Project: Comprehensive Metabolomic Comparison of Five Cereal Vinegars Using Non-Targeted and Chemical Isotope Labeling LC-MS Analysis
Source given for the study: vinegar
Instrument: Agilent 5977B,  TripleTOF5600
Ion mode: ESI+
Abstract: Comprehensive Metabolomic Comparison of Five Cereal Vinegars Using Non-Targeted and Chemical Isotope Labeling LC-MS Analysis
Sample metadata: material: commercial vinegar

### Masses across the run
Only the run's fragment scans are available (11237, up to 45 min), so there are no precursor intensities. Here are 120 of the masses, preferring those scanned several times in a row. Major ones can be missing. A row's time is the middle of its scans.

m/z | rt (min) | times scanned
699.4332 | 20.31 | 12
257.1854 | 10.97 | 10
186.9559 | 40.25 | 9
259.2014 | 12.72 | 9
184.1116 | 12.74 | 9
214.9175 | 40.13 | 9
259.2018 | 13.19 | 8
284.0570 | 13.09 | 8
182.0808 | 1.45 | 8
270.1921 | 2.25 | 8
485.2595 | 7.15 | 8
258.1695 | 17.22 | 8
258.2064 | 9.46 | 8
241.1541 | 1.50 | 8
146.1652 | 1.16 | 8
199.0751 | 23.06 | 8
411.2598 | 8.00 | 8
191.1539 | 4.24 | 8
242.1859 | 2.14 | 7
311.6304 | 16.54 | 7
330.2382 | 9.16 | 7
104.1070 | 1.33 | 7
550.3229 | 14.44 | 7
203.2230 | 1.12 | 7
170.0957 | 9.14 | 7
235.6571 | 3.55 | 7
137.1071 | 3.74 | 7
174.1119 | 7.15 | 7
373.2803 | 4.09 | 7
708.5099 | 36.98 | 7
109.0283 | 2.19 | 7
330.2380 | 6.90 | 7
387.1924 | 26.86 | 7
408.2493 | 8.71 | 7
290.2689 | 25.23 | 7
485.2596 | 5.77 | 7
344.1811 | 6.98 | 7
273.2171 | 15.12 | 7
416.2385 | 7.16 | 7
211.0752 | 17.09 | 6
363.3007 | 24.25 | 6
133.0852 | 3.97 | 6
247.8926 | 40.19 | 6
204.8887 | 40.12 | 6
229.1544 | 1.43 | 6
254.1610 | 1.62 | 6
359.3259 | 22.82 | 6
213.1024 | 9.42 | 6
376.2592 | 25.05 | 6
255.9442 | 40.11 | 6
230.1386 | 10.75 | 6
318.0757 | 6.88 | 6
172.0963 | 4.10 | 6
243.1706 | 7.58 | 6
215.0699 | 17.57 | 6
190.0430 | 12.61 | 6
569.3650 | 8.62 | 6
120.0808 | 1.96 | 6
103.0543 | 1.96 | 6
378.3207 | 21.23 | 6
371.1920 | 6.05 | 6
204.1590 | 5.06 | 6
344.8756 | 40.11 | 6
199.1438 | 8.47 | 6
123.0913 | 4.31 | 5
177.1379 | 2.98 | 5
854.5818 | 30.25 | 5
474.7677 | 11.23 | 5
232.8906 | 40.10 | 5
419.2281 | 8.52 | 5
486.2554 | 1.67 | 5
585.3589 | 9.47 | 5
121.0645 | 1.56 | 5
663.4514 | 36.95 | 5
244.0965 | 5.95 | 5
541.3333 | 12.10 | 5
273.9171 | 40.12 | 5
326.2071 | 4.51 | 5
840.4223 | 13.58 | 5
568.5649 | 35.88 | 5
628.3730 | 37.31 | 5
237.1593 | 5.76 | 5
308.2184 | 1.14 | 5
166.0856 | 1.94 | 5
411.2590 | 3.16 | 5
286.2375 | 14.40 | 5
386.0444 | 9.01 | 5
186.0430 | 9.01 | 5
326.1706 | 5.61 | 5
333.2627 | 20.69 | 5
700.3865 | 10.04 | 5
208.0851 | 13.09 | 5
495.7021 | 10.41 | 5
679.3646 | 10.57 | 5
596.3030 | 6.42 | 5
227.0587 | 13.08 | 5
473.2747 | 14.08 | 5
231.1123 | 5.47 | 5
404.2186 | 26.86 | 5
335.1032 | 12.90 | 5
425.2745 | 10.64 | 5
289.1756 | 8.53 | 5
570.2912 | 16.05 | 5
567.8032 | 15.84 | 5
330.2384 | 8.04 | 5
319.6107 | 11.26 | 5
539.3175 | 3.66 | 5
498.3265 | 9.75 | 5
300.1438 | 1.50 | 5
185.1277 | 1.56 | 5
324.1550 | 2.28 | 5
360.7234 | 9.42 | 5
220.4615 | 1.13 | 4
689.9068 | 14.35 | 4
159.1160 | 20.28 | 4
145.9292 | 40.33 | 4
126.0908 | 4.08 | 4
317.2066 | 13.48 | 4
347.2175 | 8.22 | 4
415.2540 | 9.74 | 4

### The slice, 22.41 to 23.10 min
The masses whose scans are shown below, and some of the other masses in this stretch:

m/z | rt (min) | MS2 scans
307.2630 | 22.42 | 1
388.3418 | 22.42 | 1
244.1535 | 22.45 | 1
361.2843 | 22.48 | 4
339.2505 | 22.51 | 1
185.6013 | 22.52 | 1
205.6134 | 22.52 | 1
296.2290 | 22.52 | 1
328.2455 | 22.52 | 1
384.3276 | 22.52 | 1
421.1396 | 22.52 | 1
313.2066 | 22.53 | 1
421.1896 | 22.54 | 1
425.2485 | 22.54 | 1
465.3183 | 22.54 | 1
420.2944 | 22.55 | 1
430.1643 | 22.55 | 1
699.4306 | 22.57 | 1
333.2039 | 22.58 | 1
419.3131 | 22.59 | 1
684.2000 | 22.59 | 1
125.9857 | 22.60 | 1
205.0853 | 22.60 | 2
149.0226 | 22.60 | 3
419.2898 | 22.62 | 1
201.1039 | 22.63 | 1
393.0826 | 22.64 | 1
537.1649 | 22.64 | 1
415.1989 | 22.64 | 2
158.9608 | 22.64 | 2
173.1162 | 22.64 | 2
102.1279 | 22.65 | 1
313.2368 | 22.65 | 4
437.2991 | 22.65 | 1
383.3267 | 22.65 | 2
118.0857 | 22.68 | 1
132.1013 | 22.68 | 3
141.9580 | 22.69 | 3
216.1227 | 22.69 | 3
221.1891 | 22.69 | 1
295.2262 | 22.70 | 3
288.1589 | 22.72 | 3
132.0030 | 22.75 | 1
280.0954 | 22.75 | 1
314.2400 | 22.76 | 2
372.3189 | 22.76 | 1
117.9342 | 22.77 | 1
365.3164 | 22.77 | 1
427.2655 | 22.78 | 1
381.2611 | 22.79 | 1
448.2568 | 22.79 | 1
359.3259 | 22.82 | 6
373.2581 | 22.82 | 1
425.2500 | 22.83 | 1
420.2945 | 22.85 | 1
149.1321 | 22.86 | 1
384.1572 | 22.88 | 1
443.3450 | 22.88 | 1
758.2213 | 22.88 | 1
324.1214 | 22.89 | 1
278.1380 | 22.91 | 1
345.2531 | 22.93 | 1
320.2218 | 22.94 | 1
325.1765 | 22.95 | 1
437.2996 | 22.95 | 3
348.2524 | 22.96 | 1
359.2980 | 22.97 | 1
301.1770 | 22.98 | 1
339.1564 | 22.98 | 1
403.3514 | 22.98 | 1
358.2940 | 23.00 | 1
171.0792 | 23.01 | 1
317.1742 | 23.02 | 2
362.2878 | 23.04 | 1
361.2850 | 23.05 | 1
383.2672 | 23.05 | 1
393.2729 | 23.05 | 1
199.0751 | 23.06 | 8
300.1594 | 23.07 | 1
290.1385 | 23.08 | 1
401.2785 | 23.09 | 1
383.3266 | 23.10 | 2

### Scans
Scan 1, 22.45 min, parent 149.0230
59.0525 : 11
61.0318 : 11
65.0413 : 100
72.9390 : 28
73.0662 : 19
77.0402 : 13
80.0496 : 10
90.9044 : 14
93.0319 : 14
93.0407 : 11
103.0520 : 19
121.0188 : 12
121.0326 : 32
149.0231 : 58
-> Ion formula C8H5O3+; adduct and structure open. Some main peaks are unassigned, so the spectrum may be mixed.

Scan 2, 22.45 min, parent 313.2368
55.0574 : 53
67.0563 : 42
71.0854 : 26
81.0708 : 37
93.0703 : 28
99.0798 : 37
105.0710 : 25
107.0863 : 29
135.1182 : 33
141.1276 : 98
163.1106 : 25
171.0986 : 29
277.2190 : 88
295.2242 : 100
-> Likely formula C18H32O4 ([M+H]+, ion C18H33O4+).

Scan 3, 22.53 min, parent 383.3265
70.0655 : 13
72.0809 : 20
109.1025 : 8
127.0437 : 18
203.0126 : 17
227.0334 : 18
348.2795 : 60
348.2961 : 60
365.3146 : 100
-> Tentative composition C22H43N2O3+.

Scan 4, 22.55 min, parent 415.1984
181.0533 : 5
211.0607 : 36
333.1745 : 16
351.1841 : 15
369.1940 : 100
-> Tentative formulas, best first: C19H32N2O6P+, score 0.26. Neutral losses: CH2O2 to 369.1940, CH2O2 + H2O to 351.1841.

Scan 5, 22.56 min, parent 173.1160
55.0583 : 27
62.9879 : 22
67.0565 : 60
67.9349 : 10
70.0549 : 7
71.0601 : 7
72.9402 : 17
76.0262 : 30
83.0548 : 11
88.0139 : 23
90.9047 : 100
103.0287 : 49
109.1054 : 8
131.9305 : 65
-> Tentative composition C9H17O3+. A better scan would help confirm this. Some main peaks are unassigned, so the spectrum may be mixed.

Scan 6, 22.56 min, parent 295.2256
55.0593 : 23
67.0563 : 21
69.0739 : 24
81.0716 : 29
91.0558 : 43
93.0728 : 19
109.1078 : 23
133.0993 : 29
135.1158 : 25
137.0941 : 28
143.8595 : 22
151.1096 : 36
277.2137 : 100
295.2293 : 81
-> Tentative composition C18H31O3+. A better scan would help confirm this. Some main peaks are unassigned, so the spectrum may be mixed.

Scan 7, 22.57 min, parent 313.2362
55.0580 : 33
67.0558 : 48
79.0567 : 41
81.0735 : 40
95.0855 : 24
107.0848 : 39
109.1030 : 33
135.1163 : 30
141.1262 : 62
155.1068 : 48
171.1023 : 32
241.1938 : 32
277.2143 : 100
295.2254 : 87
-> Ion formula C18H33O4+; adduct and structure open. A better scan would help confirm this.

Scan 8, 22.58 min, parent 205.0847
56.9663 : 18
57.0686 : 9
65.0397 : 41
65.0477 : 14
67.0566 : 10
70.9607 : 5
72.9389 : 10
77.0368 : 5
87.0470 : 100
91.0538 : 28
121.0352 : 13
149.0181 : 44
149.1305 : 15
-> Tentative composition C12H13O3+. A better scan would help confirm this. Some main peaks are unassigned, so the spectrum may be mixed.

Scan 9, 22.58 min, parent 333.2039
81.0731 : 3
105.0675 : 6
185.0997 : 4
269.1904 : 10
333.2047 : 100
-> Tentative composition C20H29O4+.

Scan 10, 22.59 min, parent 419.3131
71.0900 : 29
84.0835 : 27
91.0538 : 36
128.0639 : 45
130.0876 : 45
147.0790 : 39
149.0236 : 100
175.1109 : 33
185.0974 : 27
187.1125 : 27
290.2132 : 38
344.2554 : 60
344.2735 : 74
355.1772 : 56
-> Tentative composition C26H43O4+. A better scan would help confirm this.

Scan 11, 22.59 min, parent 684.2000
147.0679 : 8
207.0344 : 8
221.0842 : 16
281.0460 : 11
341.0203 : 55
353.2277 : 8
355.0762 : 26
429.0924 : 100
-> Reads as siloxane background ion.

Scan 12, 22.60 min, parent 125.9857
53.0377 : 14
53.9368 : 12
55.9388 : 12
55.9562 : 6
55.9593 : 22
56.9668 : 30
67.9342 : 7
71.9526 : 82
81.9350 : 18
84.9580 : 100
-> Reads as inorganic or metal-containing ion.

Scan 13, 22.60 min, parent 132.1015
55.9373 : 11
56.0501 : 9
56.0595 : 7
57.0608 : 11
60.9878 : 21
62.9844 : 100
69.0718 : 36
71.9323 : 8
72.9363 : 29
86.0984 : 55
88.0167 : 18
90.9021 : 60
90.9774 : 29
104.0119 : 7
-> Ion formula C6H14NO2+; adduct and structure open. Some main peaks are unassigned, so the spectrum may be mixed.

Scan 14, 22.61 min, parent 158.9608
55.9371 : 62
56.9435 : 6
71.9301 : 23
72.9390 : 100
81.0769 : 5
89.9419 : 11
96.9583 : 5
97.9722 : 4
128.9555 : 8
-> Reads as inorganic or metal-containing ion.

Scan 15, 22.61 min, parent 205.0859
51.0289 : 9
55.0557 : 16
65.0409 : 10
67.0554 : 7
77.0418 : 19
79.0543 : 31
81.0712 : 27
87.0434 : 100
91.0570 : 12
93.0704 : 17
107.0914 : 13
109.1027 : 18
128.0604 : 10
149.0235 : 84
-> Tentative formulas, best first: C12H13O3+, score 0.89. If C12H13O3+: peaks explained: 149.0235 C8H5O3+, 93.0704 C7H9+, 87.0434 C4H7O2+, 79.0543 C6H7+, 67.0554 C5H7+. Neutral losses: C4H8 to 149.0235.

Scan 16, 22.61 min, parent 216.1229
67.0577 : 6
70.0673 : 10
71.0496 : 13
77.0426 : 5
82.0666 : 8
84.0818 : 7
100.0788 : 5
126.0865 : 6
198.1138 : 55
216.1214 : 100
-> Tentative formulas, best first: C10H18NO4+, score 0.92. Top candidate: [M+H]+ of C10H17NO4. If C10H18NO4+: assigned ions: 198.1138 C10H16NO3+, 84.0818 C5H10N+, 71.0496 C4H7O+. Neutral losses: H2O to 198.1138, C5H8O4 to 84.0818.

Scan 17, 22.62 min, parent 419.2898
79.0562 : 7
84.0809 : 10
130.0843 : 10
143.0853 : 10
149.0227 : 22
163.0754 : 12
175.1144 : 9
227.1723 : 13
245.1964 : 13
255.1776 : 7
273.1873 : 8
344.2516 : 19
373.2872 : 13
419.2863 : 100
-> Neutral losses: CH2O2 to 373.2872. By mass alone: 143.0853 C11H11+, 84.0809 C5H10N+. Often a marker: 84.0809 (lysine or pipecolate immonium); isomers are possible.

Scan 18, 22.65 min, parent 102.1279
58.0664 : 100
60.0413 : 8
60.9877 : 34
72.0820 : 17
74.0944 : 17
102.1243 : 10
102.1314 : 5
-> Ion formula C6H16N+; adduct and structure open. A better scan would help confirm this.

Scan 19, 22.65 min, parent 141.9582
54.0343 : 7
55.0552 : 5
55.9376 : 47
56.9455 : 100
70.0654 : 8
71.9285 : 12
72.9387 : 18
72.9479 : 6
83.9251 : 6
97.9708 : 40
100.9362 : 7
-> Reads as inorganic or metal-containing ion.

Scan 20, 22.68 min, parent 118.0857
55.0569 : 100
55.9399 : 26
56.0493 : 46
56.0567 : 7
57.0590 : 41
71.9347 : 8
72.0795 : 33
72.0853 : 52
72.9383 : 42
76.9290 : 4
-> Ion formula C5H12NO2+; adduct and structure open. Some main peaks are unassigned, so the spectrum may be mixed.

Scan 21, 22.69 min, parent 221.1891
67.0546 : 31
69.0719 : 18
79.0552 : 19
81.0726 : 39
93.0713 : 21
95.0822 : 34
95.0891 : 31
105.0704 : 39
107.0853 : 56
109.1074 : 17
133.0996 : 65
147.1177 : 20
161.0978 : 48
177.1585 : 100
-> Ion formula C15H25O+; adduct and structure open. Some main peaks are unassigned, so the spectrum may be mixed.

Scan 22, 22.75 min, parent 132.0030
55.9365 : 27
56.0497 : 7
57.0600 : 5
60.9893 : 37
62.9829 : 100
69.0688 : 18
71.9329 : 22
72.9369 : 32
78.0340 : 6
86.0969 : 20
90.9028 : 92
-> Reads as inorganic or metal-containing ion.

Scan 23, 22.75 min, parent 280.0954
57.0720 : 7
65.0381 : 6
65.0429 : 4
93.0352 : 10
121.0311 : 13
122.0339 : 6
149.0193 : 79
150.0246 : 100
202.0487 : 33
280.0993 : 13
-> Neutral losses: C6H6 to 202.0487. By mass alone: 65.0381 C5H5+.

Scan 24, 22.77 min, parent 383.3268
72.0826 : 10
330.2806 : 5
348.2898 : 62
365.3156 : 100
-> Likely formula C22H42N2O3 ([M+H]+, ion C22H43N2O3+).
Fragment ions:
365.3156 C22H41N2O2+
348.2898 C22H38NO2+
330.2806 C22H36NO+

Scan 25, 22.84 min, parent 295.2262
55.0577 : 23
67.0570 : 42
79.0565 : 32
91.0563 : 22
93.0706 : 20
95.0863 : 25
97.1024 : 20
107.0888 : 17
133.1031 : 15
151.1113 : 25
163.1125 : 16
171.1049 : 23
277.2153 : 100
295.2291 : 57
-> Ion formula C18H31O3+; adduct and structure open.
Fragment ions:
295.2291 C18H31O3+ (precursor)
277.2153 C18H29O2+
163.1125 C11H15O+
151.1113 C10H15O+
97.1024 C7H13+
95.0863 C7H11+
93.0706 C7H9+

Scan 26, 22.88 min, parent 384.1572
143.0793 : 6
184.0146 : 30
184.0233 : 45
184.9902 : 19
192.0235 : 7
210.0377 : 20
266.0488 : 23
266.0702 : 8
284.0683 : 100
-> Tentative composition C17H26N3O5S+.
Fragment ions:
266.0488 C12H12NO4S+
210.0377 C13H8NS+
192.0235 C8H6N3OS+
184.9902 C7H5O4S+
184.0233 C7H6NO5+

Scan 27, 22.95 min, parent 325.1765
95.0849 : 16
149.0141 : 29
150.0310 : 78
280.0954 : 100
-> Ion formula C19H26NaO3+; adduct and structure open. This ion alone may not settle the call.

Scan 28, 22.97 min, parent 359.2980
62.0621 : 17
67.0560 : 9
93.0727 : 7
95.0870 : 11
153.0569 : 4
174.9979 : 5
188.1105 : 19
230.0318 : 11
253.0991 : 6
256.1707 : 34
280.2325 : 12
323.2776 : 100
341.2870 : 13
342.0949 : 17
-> Tentative composition C20H40NO4+. The selected precursor is its M+1 isotope peak.

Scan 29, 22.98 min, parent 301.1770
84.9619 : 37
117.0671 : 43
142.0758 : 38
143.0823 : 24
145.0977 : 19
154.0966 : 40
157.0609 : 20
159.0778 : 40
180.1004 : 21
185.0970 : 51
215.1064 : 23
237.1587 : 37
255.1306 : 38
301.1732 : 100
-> By mass alone: 157.0609 C6H9N2O3+.

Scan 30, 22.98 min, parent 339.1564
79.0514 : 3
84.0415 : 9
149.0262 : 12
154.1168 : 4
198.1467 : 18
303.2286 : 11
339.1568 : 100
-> Tentative composition C19H24NaO4+. This ion alone may not settle the call.

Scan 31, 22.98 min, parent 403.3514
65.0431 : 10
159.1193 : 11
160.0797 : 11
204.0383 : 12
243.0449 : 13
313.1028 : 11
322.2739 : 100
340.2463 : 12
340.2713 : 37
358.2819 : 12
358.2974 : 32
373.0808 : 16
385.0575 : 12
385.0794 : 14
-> Tentative formulas, best first: C22H47N2O4+, score 0.27.

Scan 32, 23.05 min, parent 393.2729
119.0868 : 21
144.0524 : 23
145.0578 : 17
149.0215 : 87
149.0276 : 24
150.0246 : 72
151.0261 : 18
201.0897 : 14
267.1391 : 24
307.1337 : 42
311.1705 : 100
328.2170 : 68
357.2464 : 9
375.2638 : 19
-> Neutral losses: H2O to 375.2638. By mass alone: 119.0868 C9H11+.

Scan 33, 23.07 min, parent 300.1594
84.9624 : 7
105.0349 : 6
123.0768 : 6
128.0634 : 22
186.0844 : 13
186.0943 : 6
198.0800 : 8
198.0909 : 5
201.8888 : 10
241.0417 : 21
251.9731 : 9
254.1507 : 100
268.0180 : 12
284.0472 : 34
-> Tentative composition C18H22NO3+.

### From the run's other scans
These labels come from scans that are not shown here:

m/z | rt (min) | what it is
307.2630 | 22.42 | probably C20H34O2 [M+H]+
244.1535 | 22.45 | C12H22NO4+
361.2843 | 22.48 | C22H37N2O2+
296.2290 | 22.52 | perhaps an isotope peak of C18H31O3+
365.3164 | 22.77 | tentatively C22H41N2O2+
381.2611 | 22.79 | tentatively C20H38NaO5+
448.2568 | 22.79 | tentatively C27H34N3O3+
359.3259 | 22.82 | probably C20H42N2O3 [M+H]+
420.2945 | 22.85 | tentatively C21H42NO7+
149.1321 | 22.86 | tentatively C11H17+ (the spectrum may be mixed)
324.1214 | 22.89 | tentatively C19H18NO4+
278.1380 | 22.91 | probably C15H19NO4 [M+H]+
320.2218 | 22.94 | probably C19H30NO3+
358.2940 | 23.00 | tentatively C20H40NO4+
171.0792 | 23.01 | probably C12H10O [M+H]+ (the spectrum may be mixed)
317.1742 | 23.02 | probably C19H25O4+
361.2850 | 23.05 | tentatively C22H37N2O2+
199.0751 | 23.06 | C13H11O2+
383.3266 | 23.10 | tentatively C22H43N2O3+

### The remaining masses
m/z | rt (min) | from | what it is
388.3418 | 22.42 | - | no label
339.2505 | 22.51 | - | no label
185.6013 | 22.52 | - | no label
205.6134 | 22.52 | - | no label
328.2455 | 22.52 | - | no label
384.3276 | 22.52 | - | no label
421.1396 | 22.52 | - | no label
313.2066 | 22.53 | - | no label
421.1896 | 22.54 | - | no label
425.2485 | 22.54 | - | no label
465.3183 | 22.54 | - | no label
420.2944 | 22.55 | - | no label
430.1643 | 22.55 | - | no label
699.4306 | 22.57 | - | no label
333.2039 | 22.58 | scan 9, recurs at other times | tentatively C20H29O4+ (perhaps background, or a peak's tail)
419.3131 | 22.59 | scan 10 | tentatively C26H43O4+
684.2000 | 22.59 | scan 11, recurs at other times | probably a siloxane background ion (perhaps background, or a peak's tail)
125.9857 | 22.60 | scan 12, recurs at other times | probably an inorganic or metal-containing ion (perhaps background, or a peak's tail)
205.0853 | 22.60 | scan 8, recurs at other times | tentatively C12H13O3+ (the spectrum may be mixed) (perhaps background, or a peak's tail)
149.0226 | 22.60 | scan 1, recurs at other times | probably C8H5O3+ (the spectrum may be mixed) (perhaps background, or a peak's tail)
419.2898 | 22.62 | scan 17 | no label
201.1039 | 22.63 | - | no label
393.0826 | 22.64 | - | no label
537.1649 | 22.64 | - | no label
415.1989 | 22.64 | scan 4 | no label
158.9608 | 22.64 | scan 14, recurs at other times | probably an inorganic or metal-containing ion (perhaps background, or a peak's tail)
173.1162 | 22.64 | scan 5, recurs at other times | tentatively C9H17O3+ (the spectrum may be mixed) (perhaps background, or a peak's tail)
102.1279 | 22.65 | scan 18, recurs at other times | probably C6H16N+ (perhaps background, or a peak's tail)
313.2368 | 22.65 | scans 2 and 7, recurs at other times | probably C18H32O4 [M+H]+ (perhaps background, or a peak's tail)
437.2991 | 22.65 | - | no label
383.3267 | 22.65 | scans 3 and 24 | probably C22H42N2O3 [M+H]+
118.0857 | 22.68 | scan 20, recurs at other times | probably C5H12NO2+ (the spectrum may be mixed) (perhaps background, or a peak's tail)
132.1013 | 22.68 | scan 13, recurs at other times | probably C6H14NO2+ (the spectrum may be mixed) (perhaps background, or a peak's tail)
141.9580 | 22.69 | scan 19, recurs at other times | probably an inorganic or metal-containing ion (perhaps background, or a peak's tail)
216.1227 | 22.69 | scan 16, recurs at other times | no label (perhaps background, or a peak's tail)
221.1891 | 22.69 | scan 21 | probably C15H25O+ (the spectrum may be mixed)
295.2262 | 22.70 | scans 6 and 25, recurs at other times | tentatively C18H31O3+ (the spectrum may be mixed) (perhaps background, or a peak's tail)
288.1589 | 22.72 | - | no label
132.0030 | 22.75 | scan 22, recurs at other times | probably an inorganic or metal-containing ion (perhaps background, or a peak's tail)
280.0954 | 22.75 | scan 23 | no label
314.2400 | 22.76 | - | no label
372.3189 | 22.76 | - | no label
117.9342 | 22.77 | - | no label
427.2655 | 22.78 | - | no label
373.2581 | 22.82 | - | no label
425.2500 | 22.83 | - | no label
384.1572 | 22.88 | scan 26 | tentatively C17H26N3O5S+
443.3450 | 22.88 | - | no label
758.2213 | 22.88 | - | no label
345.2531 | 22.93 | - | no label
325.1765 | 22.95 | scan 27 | probably C19H26NaO3+
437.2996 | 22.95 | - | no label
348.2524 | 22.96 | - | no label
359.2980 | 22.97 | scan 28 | perhaps an isotope peak of C20H40NO4+
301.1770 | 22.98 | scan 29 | no label
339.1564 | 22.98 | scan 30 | tentatively C19H24NaO4+
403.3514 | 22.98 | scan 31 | no label
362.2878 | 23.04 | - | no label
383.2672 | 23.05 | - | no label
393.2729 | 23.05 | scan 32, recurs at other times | no label (perhaps background, or a peak's tail)
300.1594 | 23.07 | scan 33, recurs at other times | tentatively C18H22NO3+ (perhaps background, or a peak's tail)
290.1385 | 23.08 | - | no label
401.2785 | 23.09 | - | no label